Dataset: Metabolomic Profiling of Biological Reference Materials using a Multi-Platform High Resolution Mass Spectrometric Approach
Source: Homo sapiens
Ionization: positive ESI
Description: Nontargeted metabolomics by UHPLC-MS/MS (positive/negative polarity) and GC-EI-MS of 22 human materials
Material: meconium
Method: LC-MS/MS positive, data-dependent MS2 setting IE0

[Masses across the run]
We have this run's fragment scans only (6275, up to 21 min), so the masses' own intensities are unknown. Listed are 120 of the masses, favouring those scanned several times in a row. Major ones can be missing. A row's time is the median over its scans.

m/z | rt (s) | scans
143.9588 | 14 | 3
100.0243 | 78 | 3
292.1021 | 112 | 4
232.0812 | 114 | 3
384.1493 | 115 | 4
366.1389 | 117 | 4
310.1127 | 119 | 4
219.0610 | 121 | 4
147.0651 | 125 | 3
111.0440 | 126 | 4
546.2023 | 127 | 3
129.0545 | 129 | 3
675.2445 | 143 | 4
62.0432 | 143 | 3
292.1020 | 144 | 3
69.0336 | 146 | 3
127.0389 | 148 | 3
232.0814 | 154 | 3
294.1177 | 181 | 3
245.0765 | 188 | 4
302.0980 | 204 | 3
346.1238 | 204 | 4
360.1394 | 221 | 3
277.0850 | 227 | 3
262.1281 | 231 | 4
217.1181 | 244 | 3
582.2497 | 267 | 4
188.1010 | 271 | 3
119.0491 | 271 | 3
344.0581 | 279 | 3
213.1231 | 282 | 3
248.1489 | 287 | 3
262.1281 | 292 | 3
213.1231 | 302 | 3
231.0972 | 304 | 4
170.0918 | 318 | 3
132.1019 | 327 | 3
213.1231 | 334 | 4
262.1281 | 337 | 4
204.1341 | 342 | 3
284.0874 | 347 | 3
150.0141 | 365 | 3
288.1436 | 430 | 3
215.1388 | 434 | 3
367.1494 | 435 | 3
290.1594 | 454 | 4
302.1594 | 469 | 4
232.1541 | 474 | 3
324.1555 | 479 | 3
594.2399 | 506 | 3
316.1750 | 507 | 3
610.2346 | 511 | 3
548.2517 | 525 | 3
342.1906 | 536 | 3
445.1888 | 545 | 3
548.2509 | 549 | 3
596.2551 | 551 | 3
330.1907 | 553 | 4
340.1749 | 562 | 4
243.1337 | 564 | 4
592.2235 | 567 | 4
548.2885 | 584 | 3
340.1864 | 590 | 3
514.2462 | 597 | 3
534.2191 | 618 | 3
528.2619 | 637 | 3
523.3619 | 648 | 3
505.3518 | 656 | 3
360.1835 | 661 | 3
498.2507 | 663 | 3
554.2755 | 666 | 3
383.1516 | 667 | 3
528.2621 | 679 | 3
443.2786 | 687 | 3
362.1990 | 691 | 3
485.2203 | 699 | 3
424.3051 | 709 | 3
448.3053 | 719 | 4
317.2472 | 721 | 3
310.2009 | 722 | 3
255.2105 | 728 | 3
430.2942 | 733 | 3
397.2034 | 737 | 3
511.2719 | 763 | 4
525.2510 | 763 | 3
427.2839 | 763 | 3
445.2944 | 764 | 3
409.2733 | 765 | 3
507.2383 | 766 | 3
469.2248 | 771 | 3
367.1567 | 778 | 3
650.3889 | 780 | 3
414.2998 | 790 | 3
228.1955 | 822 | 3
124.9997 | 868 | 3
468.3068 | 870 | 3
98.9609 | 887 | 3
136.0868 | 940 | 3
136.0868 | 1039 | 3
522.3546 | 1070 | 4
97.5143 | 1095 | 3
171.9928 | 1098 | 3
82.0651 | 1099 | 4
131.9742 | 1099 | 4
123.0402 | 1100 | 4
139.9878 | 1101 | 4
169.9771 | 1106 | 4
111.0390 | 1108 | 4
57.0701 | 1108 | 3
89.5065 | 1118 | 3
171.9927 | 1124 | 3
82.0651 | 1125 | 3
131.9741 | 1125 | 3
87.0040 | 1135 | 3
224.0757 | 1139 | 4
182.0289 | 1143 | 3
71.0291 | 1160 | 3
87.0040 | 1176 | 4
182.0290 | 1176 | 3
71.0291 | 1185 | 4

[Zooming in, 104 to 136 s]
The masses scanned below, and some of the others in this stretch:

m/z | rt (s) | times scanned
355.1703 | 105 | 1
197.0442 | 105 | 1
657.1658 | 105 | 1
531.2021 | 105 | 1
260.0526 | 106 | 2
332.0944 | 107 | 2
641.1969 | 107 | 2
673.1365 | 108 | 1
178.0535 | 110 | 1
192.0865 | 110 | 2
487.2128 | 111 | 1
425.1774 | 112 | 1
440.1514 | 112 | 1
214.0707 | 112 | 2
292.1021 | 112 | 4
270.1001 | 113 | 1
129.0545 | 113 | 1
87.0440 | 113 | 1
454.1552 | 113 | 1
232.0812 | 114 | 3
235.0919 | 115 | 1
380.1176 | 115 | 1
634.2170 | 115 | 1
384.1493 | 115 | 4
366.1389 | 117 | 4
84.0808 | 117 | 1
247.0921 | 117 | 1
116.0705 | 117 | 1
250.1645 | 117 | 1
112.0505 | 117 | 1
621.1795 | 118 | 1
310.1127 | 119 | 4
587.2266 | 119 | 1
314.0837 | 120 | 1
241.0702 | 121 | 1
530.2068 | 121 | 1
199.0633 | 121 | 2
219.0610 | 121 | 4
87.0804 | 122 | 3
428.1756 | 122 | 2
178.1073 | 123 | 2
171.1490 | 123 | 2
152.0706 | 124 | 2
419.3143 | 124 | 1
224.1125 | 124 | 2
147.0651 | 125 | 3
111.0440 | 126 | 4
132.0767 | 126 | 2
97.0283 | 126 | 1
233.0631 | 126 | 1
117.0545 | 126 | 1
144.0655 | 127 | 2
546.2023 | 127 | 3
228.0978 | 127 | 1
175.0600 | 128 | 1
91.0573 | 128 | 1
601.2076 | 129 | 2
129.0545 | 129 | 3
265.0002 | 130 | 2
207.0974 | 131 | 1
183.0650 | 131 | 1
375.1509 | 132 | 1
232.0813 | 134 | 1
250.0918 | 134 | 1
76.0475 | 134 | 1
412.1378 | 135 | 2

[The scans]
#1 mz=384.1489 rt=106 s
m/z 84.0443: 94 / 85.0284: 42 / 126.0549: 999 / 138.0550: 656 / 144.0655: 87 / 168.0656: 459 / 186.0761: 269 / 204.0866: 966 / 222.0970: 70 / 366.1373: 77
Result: [M+H]+ of Gal.beta.1-4GlcNAc (C14H25NO11); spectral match. CC(=O)NC1C(O)OC(CO)C(OC2OC(CO)C(O)C(O)C2O)C1O The isomer Glycan Lacto-N-biose (CC(=O)NC1C(O)OC(CO)C(O)C1OC1OC(CO)C(O)C(O)C1O) fits about as well. Belongs to Organic oxygen compounds / Organooxygen compounds.
Fragment ions: 222.0970 = C8H16NO6+; 204.0866 = C8H14NO5+; 186.0761 = C8H12NO4+; 168.0656 = C8H10NO3+; 144.0655 = C6H10NO3+; 138.0550 = C7H8NO2+; 126.0549 = C6H8NO2+

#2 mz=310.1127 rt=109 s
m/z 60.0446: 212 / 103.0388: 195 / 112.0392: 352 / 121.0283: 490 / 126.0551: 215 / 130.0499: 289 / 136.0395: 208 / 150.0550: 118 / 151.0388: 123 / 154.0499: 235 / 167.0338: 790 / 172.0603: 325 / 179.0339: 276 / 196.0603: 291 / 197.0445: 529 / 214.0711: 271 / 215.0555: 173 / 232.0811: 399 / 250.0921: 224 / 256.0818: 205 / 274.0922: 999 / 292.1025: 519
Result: N-acetylneuraminate, C11H19NO9, [M+H]+, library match (level 2). SMILES CC(=O)NC1C(O)CC(O)(C(=O)O)OC1C(O)C(O)CO The isomer Aceneuramic acid (CC(=O)NC(C(O)CC(=O)C(=O)O)C(O)C(O)C(O)CO) fits about as well. (Organooxygen compounds).
Fragment ions: 292.1025 = C11H18NO8+ (H2O lost); 274.0922 = C11H16NO7+ (2 H2O lost); 256.0818 = C11H14NO6+ (3 H2O lost); 250.0921 = C9H16NO7+ (C2H4O2 lost); 232.0811 = C9H14NO6+ (C2H6O3 lost); 215.0555 = C9H11O6+; 214.0711 = C9H12NO5+; 197.0445 = C9H9O5+; 196.0603 = C9H10NO4+; 179.0339 = C9H7O4+; 172.0603 = C7H10NO4+; 167.0338 = C8H7O4+; 154.0499 = C7H8NO3+; 151.0388 = C8H7O3+; 150.0550 = C8H8NO2+; 136.0395 = C7H6NO2+; 130.0499 = C5H8NO3+; 126.0551 = C6H8NO2+; 121.0283 = C7H5O2+; 112.0392 = C5H6NO2+; 103.0388 = C4H7O3+; 60.0446 = C2H6NO+

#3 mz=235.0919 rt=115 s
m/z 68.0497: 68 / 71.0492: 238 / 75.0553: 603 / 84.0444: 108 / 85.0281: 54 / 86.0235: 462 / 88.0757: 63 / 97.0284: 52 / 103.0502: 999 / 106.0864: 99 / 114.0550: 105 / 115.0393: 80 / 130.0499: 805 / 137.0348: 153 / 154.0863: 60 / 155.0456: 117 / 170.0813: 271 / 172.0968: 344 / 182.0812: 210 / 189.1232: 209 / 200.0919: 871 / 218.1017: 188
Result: Tentative composition C8H15N2O6+. Estimated probability 0.80.
Fragment ions: 155.0456 = C6H7N2O3+; 137.0348 = C6H5N2O2+; 130.0499 = C5H8NO3+; 115.0393 = C5H7O3+; 114.0550 = C5H8NO2+; 106.0864 = C4H12NO2+; 103.0502 = C3H7N2O2+; 97.0284 = C5H5O2+; 88.0757 = C4H10NO+; 86.0235 = C3H4NO2+; 85.0281 = C4H5O2+; 84.0444 = C4H6NO+; 75.0553 = C2H7N2O+; 71.0492 = C4H7O+; 68.0497 = C4H6N+

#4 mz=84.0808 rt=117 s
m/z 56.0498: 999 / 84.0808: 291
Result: C5H10N+; most likely C5H9N as [M+H]+. No structure assigned. Estimated probability 0.86.
Candidates for C5H9N [M+H]+, with the chance of each: Pentanenitrile, CCCCC#N: 37%; 1-methyl-1-azaspiro[2.2]pentane, CN1CC12CC2: 8%; 2-Methylbutyronitrile, CCC(C)C#N: 5%; other: 50%
Fragment ions: 84.0808 = precursor; 56.0498 = C3H6N+ (C2H4 lost)

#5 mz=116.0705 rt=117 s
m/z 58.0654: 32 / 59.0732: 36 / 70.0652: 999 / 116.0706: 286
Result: Tentatively Proline, O=C(O)C1CCCN1 or a related isomer (C5H9NO2, [M+H]+). Estimated probability 0.64. Class: Carboxylic acids and derivatives.
Candidates for C5H9NO2 [M+H]+, with the chance of each: Proline, O=C(O)C1CCCN1: 46%; other: 54%
Fragment ions: 116.0706 = precursor; 70.0652 = C4H8N+ (CH2O2 lost)

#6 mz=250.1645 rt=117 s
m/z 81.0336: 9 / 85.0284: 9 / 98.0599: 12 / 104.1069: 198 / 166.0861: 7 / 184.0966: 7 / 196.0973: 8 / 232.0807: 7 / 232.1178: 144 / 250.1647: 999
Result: Tentative composition C11H24NO5+. Estimated probability 0.68.
Fragment ions: 250.1647 = precursor; 104.1069 = C5H14NO+; 98.0599 = C5H8NO+; 85.0284 = C4H5O2+; 81.0336 = C5H5O+

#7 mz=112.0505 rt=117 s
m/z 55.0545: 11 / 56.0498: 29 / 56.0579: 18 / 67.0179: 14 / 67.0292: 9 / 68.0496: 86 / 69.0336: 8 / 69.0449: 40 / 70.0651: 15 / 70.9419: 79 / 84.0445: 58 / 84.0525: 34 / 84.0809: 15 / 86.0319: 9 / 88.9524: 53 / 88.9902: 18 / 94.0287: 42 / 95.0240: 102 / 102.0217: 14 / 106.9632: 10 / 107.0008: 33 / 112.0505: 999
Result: C4H6N3O+; most likely C4H5N3O as [M+H]+. No structure assigned.

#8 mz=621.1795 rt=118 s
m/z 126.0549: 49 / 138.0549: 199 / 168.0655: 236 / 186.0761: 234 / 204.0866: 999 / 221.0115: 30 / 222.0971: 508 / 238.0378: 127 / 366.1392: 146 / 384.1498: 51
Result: Low-mass fragments fit 168.0655 C8H10NO3+, 138.0549 C7H8NO2+. Tentative formulas, best first: C23H34N4O14P+ 0.13. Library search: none.

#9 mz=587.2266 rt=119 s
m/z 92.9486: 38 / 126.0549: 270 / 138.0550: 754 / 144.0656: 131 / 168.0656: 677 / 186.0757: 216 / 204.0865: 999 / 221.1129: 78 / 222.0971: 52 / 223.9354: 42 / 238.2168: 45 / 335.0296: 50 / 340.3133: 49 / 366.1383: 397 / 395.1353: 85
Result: C22H39N2O16+; most likely C22H38N2O16 as [M+H]+. No structure assigned. Estimated probability 0.96. Class: Organooxygen compounds.
Candidates for C22H38N2O16 [M+H]+, with the chance of each: beta-Gal-(1->3)-[beta-GlcNAc-(1->6)]-GalNAc, CC(=O)NC1C(OCC2OC(O)C(NC(C)=O)C(OC3OC(CO)C(O)C(O)C3O)C2O)OC(CO)C(O)C1O: 22%; other: 78%
Fragment ions: 366.1383 = C14H24NO10+; 238.2168 = C15H28NO+; 222.0971 = C8H16NO6+; 221.1129 = C8H17N2O5+; 204.0865 = C8H14NO5+; 186.0757 = C8H12NO4+; 168.0656 = C8H10NO3+; 144.0656 = C6H10NO3+; 138.0550 = C7H8NO2+; 126.0549 = C6H8NO2+

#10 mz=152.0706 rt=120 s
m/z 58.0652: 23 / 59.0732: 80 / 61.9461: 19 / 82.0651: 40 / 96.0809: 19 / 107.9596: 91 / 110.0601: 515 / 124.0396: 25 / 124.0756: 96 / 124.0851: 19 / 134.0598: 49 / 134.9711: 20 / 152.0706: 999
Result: The ion is C8H10NO2+. Estimated probability 1.00.
Fragment ions: 152.0706 = precursor; 134.0598 = C8H8NO+ (H2O lost); 124.0756 = C7H10NO+ (CO lost); 124.0396 = C6H6NO2+ (C2H4 lost); 110.0601 = C6H8NO+ (C2H2O lost); 82.0651 = C5H8N+ (C3H2O2 lost)

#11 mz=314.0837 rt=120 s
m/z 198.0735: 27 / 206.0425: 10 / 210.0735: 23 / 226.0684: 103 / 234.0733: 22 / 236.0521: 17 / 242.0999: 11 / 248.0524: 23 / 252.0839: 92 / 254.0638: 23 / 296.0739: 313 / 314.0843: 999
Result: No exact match. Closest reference: N-acetylneuraminate, CC(=O)NC1C(O)CC(O)(C(=O)O)OC1C(O)C(O)CO ([M+Na]+ 332.0952), shifted by -18.0106 (-H2O). Ion formula C11H17NNaO8+. The formula is firmer than the structure.
Fragment ions: 314.0843 = precursor; 296.0739 = C11H15NNaO7+ (H2O lost); 254.0638 = C9H13NNaO6+ (C2H4O2 lost); 252.0839 = C10H15NNaO5+ (CH2O3 lost); 242.0999 = C9H17NNaO5+ (C2O3 lost); 236.0521 = C9H11NNaO5+ (C2H6O3 lost); 234.0733 = C10H13NNaO4+ (CH4O4 lost); 226.0684 = C8H13NNaO5+ (C3H4O3 lost); 210.0735 = C8H13NNaO4+; 198.0735 = C7H13NNaO4+

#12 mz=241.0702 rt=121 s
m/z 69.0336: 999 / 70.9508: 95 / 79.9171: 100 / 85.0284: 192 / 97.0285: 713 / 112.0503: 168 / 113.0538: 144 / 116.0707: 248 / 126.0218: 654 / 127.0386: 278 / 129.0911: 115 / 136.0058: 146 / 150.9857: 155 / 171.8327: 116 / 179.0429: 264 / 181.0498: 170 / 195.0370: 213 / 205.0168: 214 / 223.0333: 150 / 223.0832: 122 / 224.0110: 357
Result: Tentative composition C11H13O6+.

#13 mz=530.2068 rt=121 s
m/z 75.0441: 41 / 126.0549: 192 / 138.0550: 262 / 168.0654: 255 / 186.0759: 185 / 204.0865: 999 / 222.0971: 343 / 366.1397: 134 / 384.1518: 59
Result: C20H36NO15+; most likely C20H35NO15 as [M+H]+. No structure assigned. Estimated probability 0.99. Class: Organooxygen compounds.
Candidates for C20H35NO15 [M+H]+, with the chance of each: Glycan Le-X Trisaccharide, CC(=O)NC1C(O)OC(CO)C(OC2OC(CO)C(O)C(O)C2O)C1OC1OC(C)C(O)C(O)C1O: 10%; globo-H, CC(=O)NC1C(O)OC(CO)C(O)C1OC1OC(CO)C(O)C(O)C1OC1OC(C)C(O)C(O)C1O: 7%; Lewis X Trisaccharide, CC(=O)NC(C=O)C(OC1OC(C)C(O)C(O)C1O)C(OC1OC(CO)C(O)C(O)C1O)C(O)CO: 5%; Glycan Le-A Trisaccharide, CC(=O)NC1C(O)OC(CO)C(OC2OC(C)C(O)C(O)C2O)C1OC1OC(CO)C(O)C(O)C1O: 4%; CC(=O)NC(C=O)C(OC1OC(CO)C(O)C(O)C1O)C(OC1OC(C)C(O)C(O)C1O)C(O)CO: 3%; other: 71%
Fragment ions: 366.1397 = C14H24NO10+; 222.0971 = C8H16NO6+; 204.0865 = C8H14NO5+; 186.0759 = C8H12NO4+; 168.0654 = C8H10NO3+; 138.0550 = C7H8NO2+; 126.0549 = C6H8NO2+; 75.0441 = C3H7O2+

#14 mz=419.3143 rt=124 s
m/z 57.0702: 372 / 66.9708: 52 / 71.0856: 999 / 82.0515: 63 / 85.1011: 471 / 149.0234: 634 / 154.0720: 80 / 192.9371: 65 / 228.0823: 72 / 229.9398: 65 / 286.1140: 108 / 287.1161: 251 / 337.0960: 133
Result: C26H43O4+; most likely C26H42O4 as [M+H]+. No structure assigned. Estimated probability 0.96. Class: Benzene and substituted derivatives.
Fragment ions: 149.0234 = C8H5O3+; 85.1011 = C6H13+; 71.0856 = C5H11+; 57.0702 = C4H9+

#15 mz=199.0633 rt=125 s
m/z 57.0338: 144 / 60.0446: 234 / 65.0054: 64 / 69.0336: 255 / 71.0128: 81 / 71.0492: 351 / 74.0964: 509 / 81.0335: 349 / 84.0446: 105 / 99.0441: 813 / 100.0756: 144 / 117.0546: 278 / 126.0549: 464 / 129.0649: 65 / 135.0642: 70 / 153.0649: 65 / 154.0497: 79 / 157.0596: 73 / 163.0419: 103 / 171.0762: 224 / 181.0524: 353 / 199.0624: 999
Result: Tentative composition C6H15O5S+. Estimated probability 0.67.
Candidates for C6H14O5S [M+H]+, with the chance of each: 5-methylsulfanyloxypentane-1,2,3,4-tetrol, CSOCC(O)C(O)C(O)CO: 19%; CS(=O)CC(O)C(O)C(O)CO (in silico): 11%; other: 70%
Fragment ions: 199.0624 = precursor; 181.0524 = C6H13O4S+ (H2O lost); 163.0419 = C6H11O3S+ (2 H2O lost); 135.0642 = C5H11O4+ (CH4OS lost); 117.0546 = C5H9O3+; 99.0441 = C5H7O2+; 81.0335 = C5H5O+; 71.0492 = C4H7O+; 71.0128 = C3H3O2+; 69.0336 = C4H5O+; 65.0054 = CH5OS+; 57.0338 = C3H5O+

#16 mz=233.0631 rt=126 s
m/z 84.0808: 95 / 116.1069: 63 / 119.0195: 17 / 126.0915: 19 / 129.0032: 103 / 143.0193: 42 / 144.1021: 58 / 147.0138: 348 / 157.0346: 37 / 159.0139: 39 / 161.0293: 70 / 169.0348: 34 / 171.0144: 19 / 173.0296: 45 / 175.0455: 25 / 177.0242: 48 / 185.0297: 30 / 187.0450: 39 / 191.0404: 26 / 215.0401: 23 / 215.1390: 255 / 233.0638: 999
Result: No formula scored well. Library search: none.

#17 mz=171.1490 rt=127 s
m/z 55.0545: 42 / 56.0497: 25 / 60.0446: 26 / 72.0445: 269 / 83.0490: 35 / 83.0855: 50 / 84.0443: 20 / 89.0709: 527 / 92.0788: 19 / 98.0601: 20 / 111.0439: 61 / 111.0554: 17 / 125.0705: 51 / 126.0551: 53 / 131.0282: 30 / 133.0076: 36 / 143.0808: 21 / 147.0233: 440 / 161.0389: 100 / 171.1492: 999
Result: C9H19N2O+; most likely C9H18N2O as [M+H]+. No structure assigned. Estimated probability 0.93.
Fragment ions: 171.1492 = precursor; 89.0709 = C3H9N2O+ (C6H10 lost); 83.0855 = C6H11+ (C3H8N2O lost); 83.0490 = C5H7O+ (C4H12N2 lost); 72.0445 = C3H6NO+ (C6H13N lost); 60.0446 = C2H6NO+; 56.0497 = C3H6N+; 55.0545 = C4H7+

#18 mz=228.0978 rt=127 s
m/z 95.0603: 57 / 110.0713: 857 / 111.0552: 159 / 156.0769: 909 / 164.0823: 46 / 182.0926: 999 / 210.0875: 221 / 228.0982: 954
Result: Likely 2-(1-carboxyethylamino)-3-(1H-imidazol-5-yl)propanoic acid, CC(NC(Cc1cnc[nH]1)C(=O)O)C(=O)O or a close isomer (C9H13N3O4, [M+H]+). Estimated probability 0.80. Class: Carboxylic acids and derivatives.
Fragment ions: 228.0982 = precursor; 210.0875 = C9H12N3O3+ (H2O lost); 182.0926 = C8H12N3O2+ (CH2O2 lost); 164.0823 = C8H10N3O+ (CH2O2 + H2O lost); 156.0769 = C6H10N3O2+ (C3H4O2 lost); 111.0552 = C5H7N2O+; 110.0713 = C5H8N3+; 95.0603 = C5H7N2+

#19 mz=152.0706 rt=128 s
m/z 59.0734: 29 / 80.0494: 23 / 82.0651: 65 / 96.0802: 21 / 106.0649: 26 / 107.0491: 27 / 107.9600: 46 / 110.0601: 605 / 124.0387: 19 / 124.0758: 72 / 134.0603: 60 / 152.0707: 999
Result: The ion is C8H10NO2+. Estimated probability 1.00.
Fragment ions: 152.0707 = precursor; 134.0603 = C8H8NO+ (H2O lost); 124.0758 = C7H10NO+ (CO lost); 110.0601 = C6H8NO+ (C2H2O lost); 107.0491 = C7H7O+ (CH3NO lost); 106.0649 = C7H8N+ (CH2O2 lost); 82.0651 = C5H8N+ (C3H2O2 lost)

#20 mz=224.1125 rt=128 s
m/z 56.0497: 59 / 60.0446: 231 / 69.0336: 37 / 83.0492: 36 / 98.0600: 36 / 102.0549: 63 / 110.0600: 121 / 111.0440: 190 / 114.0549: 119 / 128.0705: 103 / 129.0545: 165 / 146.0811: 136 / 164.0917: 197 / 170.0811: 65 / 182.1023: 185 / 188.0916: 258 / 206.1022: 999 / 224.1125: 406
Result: C8H18NO6+; most likely C8H17NO6 as [M+H]+. No structure assigned. Estimated probability 1.00. Class: Organooxygen compounds.
Candidates for C8H17NO6 [M+H]+, with the chance of each: N-(1,3,4,5,6-pentahydroxyhexan-2-yl)acetamide, CC(=O)NC(CO)C(O)C(O)C(O)CO: 45%; N-[(2S,3R,4R,5R)-2,3,4,5,6-pentahydroxyhexyl]acetamide, CC(=O)NCC(O)C(O)C(O)C(O)CO: 10%; CC(=O)NC(CO)C(O)C(CO)OCO: 4%; other: 41%
Fragment ions: 224.1125 = precursor; 206.1022 = C8H16NO5+ (H2O lost); 188.0916 = C8H14NO4+ (2 H2O lost); 182.1023 = C6H16NO5+ (C2H2O lost); 170.0811 = C8H12NO3+ (3 H2O lost); 164.0917 = C6H14NO4+ (C2H4O2 lost); 146.0811 = C6H12NO3+ (C2H6O3 lost); 129.0545 = C6H9O3+; 128.0705 = C6H10NO2+; 114.0549 = C5H8NO2+; 111.0440 = C6H7O2+; 110.0600 = C6H8NO+; 102.0549 = C4H8NO2+; 60.0446 = C2H6NO+; 56.0497 = C3H6N+

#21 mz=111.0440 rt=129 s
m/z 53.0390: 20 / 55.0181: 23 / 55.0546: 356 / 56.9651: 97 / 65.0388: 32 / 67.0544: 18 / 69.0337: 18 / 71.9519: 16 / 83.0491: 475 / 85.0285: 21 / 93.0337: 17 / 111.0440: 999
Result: The ion is C6H7O2+. Estimated probability 1.00.
Fragment ions: 111.0440 = precursor; 85.0285 = C4H5O2+ (C2H2 lost); 83.0491 = C5H7O+ (CO lost); 65.0388 = C5H5+ (CH2O2 lost); 55.0546 = C4H7+ (C2O2 lost); 55.0181 = C3H3O+ (C3H4O lost); 53.0390 = C4H5+ (C2H2O2 lost)

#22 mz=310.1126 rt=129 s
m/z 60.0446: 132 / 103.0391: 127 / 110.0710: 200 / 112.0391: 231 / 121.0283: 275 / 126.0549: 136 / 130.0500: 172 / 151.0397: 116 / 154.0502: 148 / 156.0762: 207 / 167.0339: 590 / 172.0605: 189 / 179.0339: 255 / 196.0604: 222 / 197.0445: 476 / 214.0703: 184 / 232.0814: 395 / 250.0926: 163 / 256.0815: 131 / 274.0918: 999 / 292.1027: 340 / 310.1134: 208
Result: Putatively N-acetylneuraminate (C11H19NO9, [M+H]+): CC(=O)NC1C(O)CC(O)(C(=O)O)OC1C(O)C(O)CO No standard was run, so an isomer is possible. Compound class: Organic oxygen compounds / Organooxygen compounds.
Fragment ions: 310.1134 = precursor; 292.1027 = C11H18NO8+ (H2O lost); 274.0918 = C11H16NO7+ (2 H2O lost); 256.0815 = C11H14NO6+ (3 H2O lost); 250.0926 = C9H16NO7+ from *C(O)C1OC(O)(C(=O)O)CC(O)C1NC(C)=O; 232.0814 = C9H14NO6+ (C2H6O3 lost); 214.0703 = C9H12NO5+; 197.0445 = C9H9O5+; 196.0604 = C9H10NO4+; 179.0339 = C9H7O4+; 172.0605 = C7H10NO4+; 167.0339 = C8H7O4+; 154.0502 = C7H8NO3+; 151.0397 = C8H7O3+; 130.0500 = C5H8NO3+; 126.0549 = C6H8NO2+; 121.0283 = C7H5O2+; 112.0391 = C5H6NO2+; 103.0391 = C4H7O3+; 60.0446 = C2H6NO+

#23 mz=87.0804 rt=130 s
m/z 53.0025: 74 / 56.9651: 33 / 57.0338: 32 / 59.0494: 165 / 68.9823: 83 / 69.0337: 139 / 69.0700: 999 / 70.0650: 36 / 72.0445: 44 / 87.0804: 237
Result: C5H11O+; most likely C5H10O as [M+H]+. No structure assigned. Estimated probability 0.91. Class: Organooxygen compounds.
Candidates for C5H10O [M+H]+, with the chance of each: 2-methyl-3-buten-2-ol, C=CC(C)(C)O: 26%; Cyclopentanol, OC1CCCC1: 8%; 2-Pentanone, CCCC(C)=O: 3%; Isovaleraldehyde, CC(C)CC=O: 3%; 2-methylbutanal, CCC(C)C=O: 3%; other: 57%
Fragment ions: 87.0804 = precursor; 69.0700 = C5H9+ (H2O lost); 59.0494 = C3H7O+ (C2H4 lost)

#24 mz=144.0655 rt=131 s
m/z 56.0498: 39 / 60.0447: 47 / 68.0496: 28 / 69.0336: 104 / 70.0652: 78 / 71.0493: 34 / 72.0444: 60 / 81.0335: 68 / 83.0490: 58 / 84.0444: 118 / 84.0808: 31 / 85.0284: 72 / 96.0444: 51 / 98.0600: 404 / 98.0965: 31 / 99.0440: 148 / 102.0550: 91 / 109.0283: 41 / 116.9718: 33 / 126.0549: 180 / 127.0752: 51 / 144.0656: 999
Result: The ion is C6H10NO3+. May be an in-source fragment. Estimated probability 0.99.
Fragment ions: 144.0656 = precursor; 126.0549 = C6H8NO2+ (H2O lost); 109.0283 = C6H5O2+ (H2O + NH3 lost); 102.0550 = C4H8NO2+ (C2H2O lost); 99.0440 = C5H7O2+ (CH3NO lost); 98.0600 = C5H8NO+ (CH2O2 lost); 96.0444 = C5H6NO+ (CH4O2 lost); 85.0284 = C4H5O2+ (C2H5NO lost); 84.0444 = C4H6NO+ (C2H4O2 lost); 83.0490 = C5H7O+ (CH3NO2 lost); 81.0335 = C5H5O+ (CH5NO2 lost); 72.0444 = C3H6NO+ (C3H4O2 lost); 71.0493 = C4H7O+ (C2H3NO2 lost); 70.0652 = C4H8N+ (C2H2O3 lost); 69.0336 = C4H5O+ (C2H5NO2 lost); 68.0496 = C4H6N+ (C2H4O3 lost); 60.0447 = C2H6NO+ (C4H4O2 lost); 56.0498 = C3H6N+ (C3H4O3 lost)

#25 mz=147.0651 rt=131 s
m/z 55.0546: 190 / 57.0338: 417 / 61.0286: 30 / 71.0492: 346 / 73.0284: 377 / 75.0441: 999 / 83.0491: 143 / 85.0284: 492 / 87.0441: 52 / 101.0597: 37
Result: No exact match. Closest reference: 3,4-dimethoxy-5-hydroxybenzaldehyde, COC(=CO)C(=CCC=O)OC ([M+H]+ 173.0808), shifted by -26.0157 (-C2H2). Ion C6H11O4+, neutral C6H10O4. The scaffold is a hypothesis.
Fragment ions: 101.0597 = C5H9O2+ (CH2O2 lost); 87.0441 = C4H7O2+ (C2H4O2 lost); 85.0284 = C4H5O2+ (C2H6O2 lost); 83.0491 = C5H7O+ (CH2O2 + H2O lost); 75.0441 = C3H7O2+ (C3H4O2 lost); 73.0284 = C3H5O2+ (C3H6O2 lost); 61.0286 = C2H5O2+ (C4H6O2 lost); 57.0338 = C3H5O+ (C3H6O3 lost); 55.0546 = C4H7+ (C2H4O4 lost)

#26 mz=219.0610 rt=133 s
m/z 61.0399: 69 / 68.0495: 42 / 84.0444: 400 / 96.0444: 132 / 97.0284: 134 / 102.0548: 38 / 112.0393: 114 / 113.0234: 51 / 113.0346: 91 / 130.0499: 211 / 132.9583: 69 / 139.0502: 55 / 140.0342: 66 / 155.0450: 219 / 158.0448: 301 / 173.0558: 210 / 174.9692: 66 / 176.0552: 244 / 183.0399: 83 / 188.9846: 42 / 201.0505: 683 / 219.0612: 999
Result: C7H11N2O6+; most likely C7H10N2O6 as [M+H]+. No structure assigned. Estimated probability 0.95.
Candidates for C7H10N2O6 [M+H]+, with the chance of each: 6,7,8,9-tetrahydroxy-1,3-diazaspiro[4.4]nonane-2,4-dione, O=C1NC(=O)C2(N1)C(O)C(O)C(O)C2O: 5%; 8,9,10-trihydroxy-6-oxa-1,3-diazaspiro[4.5]decane-2,4-dione, O=C1NC(=O)C2(N1)OCC(O)C(O)C2O: 4%; 6,7,10-trihydroxy-8-oxa-1,3-diazaspiro[4.5]decane-2,4-dione, O=C1NC(=O)C2(N1)C(O)COC(O)C2O: 3%; other: 88%
Fragment ions: 219.0612 = precursor; 201.0505 = C7H9N2O5+ (H2O lost); 183.0399 = C7H7N2O4+ (2 H2O lost); 176.0552 = C6H10NO5+ (HNCO lost); 173.0558 = C6H9N2O4+ (CH2O2 lost); 158.0448 = C6H8NO4+ (CH3NO2 lost); 155.0450 = C6H7N2O3+ (CH2O2 + H2O lost); 140.0342 = C6H6NO3+ (CH5NO3 lost); 139.0502 = C6H7N2O2+ (CH4O4 lost); 130.0499 = C5H8NO3+ (C2H3NO3 lost); 113.0346 = C4H5N2O2+; 113.0234 = C5H5O3+; 112.0393 = C5H6NO2+; 102.0548 = C4H8NO2+; 97.0284 = C5H5O2+; 96.0444 = C5H6NO+; 84.0444 = C4H6NO+; 68.0495 = C4H6N+

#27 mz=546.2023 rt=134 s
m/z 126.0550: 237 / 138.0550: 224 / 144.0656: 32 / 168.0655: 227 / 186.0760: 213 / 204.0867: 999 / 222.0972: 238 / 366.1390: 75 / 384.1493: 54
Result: The ion is C20H36NO16+. Estimated probability 1.00. Class: Organooxygen compounds.
Fragment ions: 384.1493 = C14H26NO11+; 366.1390 = C14H24NO10+; 222.0972 = C8H16NO6+; 204.0867 = C8H14NO5+; 186.0760 = C8H12NO4+; 168.0655 = C8H10NO3+; 138.0550 = C7H8NO2+; 126.0550 = C6H8NO2+

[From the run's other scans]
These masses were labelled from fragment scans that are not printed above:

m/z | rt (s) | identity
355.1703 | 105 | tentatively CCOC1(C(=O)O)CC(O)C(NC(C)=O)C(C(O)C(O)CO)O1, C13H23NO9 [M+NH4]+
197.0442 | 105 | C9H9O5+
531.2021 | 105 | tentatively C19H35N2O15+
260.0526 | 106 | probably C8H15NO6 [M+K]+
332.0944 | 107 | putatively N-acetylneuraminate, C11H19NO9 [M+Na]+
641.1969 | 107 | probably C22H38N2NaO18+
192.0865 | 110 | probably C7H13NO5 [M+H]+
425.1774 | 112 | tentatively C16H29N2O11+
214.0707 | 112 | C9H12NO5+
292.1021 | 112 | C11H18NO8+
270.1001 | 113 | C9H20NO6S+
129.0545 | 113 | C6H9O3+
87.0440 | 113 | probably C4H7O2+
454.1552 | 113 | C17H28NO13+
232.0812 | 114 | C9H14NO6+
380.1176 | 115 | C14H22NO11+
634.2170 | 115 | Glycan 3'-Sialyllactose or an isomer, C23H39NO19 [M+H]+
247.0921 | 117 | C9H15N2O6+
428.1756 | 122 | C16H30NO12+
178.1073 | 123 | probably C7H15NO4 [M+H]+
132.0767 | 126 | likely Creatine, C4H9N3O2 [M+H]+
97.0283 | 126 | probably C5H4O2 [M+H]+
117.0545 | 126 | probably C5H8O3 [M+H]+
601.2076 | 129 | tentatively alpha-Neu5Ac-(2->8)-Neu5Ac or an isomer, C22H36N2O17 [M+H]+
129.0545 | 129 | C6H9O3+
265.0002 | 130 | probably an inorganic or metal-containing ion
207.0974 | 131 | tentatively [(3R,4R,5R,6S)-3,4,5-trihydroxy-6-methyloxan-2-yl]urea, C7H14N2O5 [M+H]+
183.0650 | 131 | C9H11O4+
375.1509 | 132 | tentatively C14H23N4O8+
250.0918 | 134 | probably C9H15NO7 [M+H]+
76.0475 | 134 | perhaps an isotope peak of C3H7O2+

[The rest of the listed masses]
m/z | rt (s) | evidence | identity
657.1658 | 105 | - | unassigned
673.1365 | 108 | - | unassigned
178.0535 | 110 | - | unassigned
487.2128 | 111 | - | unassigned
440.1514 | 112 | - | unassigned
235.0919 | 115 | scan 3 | tentatively C8H15N2O6+
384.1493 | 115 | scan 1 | putatively Gal.beta.1-4GlcNAc or an isomer, C14H25NO11 [M+H]+
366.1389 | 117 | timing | probably [M+H-H2O]+ of the molecule that gives 384.1493 (putatively Gal.beta.1-4GlcNAc or an isomer)
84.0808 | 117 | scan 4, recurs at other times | probably C5H9N [M+H]+ (perhaps background, or a peak's tail)
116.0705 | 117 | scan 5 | tentatively Proline or an isomer, C5H9NO2 [M+H]+
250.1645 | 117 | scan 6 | tentatively C11H24NO5+
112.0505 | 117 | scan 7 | probably C4H5N3O [M+H]+
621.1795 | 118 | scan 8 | unassigned
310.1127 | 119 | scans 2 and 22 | putatively N-acetylneuraminate or an isomer, C11H19NO9 [M+H]+
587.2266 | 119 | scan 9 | probably C22H38N2O16 [M+H]+
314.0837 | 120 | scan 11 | C11H17NNaO8+
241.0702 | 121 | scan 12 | tentatively C11H13O6+
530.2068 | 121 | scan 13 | probably C20H35NO15 [M+H]+
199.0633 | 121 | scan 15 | tentatively C6H15O5S+
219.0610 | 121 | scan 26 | probably C7H10N2O6 [M+H]+
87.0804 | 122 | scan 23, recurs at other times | probably C5H10O [M+H]+ (perhaps background, or a peak's tail)
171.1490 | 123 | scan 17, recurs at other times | probably C9H18N2O [M+H]+ (perhaps background, or a peak's tail)
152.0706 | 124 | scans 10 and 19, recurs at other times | C8H10NO2+ (perhaps background, or a peak's tail)
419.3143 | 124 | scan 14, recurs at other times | probably C26H42O4 [M+H]+ (perhaps background, or a peak's tail)
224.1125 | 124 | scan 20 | probably C8H17NO6 [M+H]+
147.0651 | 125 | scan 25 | probably C6H10O4 [M+H]+
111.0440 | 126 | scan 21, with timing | probably [M+H-2H2O]+ of the molecule that gives 147.0651 (C6H10O4)
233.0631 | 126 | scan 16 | unassigned
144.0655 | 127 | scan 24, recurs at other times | C6H10NO3+ (perhaps background, or a peak's tail)
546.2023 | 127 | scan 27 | C20H36NO16+
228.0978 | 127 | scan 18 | likely 2-(1-carboxyethylamino)-3-(1H-imidazol-5-yl)propanoic acid or an isomer, C9H13N3O4 [M+H]+
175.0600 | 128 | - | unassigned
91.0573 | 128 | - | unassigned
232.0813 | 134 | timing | probably [M+H-H2O]+ of the molecule that gives 250.0918 (C9H15NO7)
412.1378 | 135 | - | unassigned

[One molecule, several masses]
- At 115 s, 2 masses probably come from one molecule, putatively Gal.beta.1-4GlcNAc or an isomer (C14H25NO11): 384.1493 [M+H]+ and 366.1389 [M+H-H2O]+.
- At 125 s, 2 masses probably come from one molecule, C6H10O4: 147.0651 [M+H]+ and 111.0440 [M+H-2H2O]+.
- At 134 s, 2 masses probably come from one molecule, C9H15NO7: 250.0918 [M+H]+ and 232.0813 [M+H-H2O]+.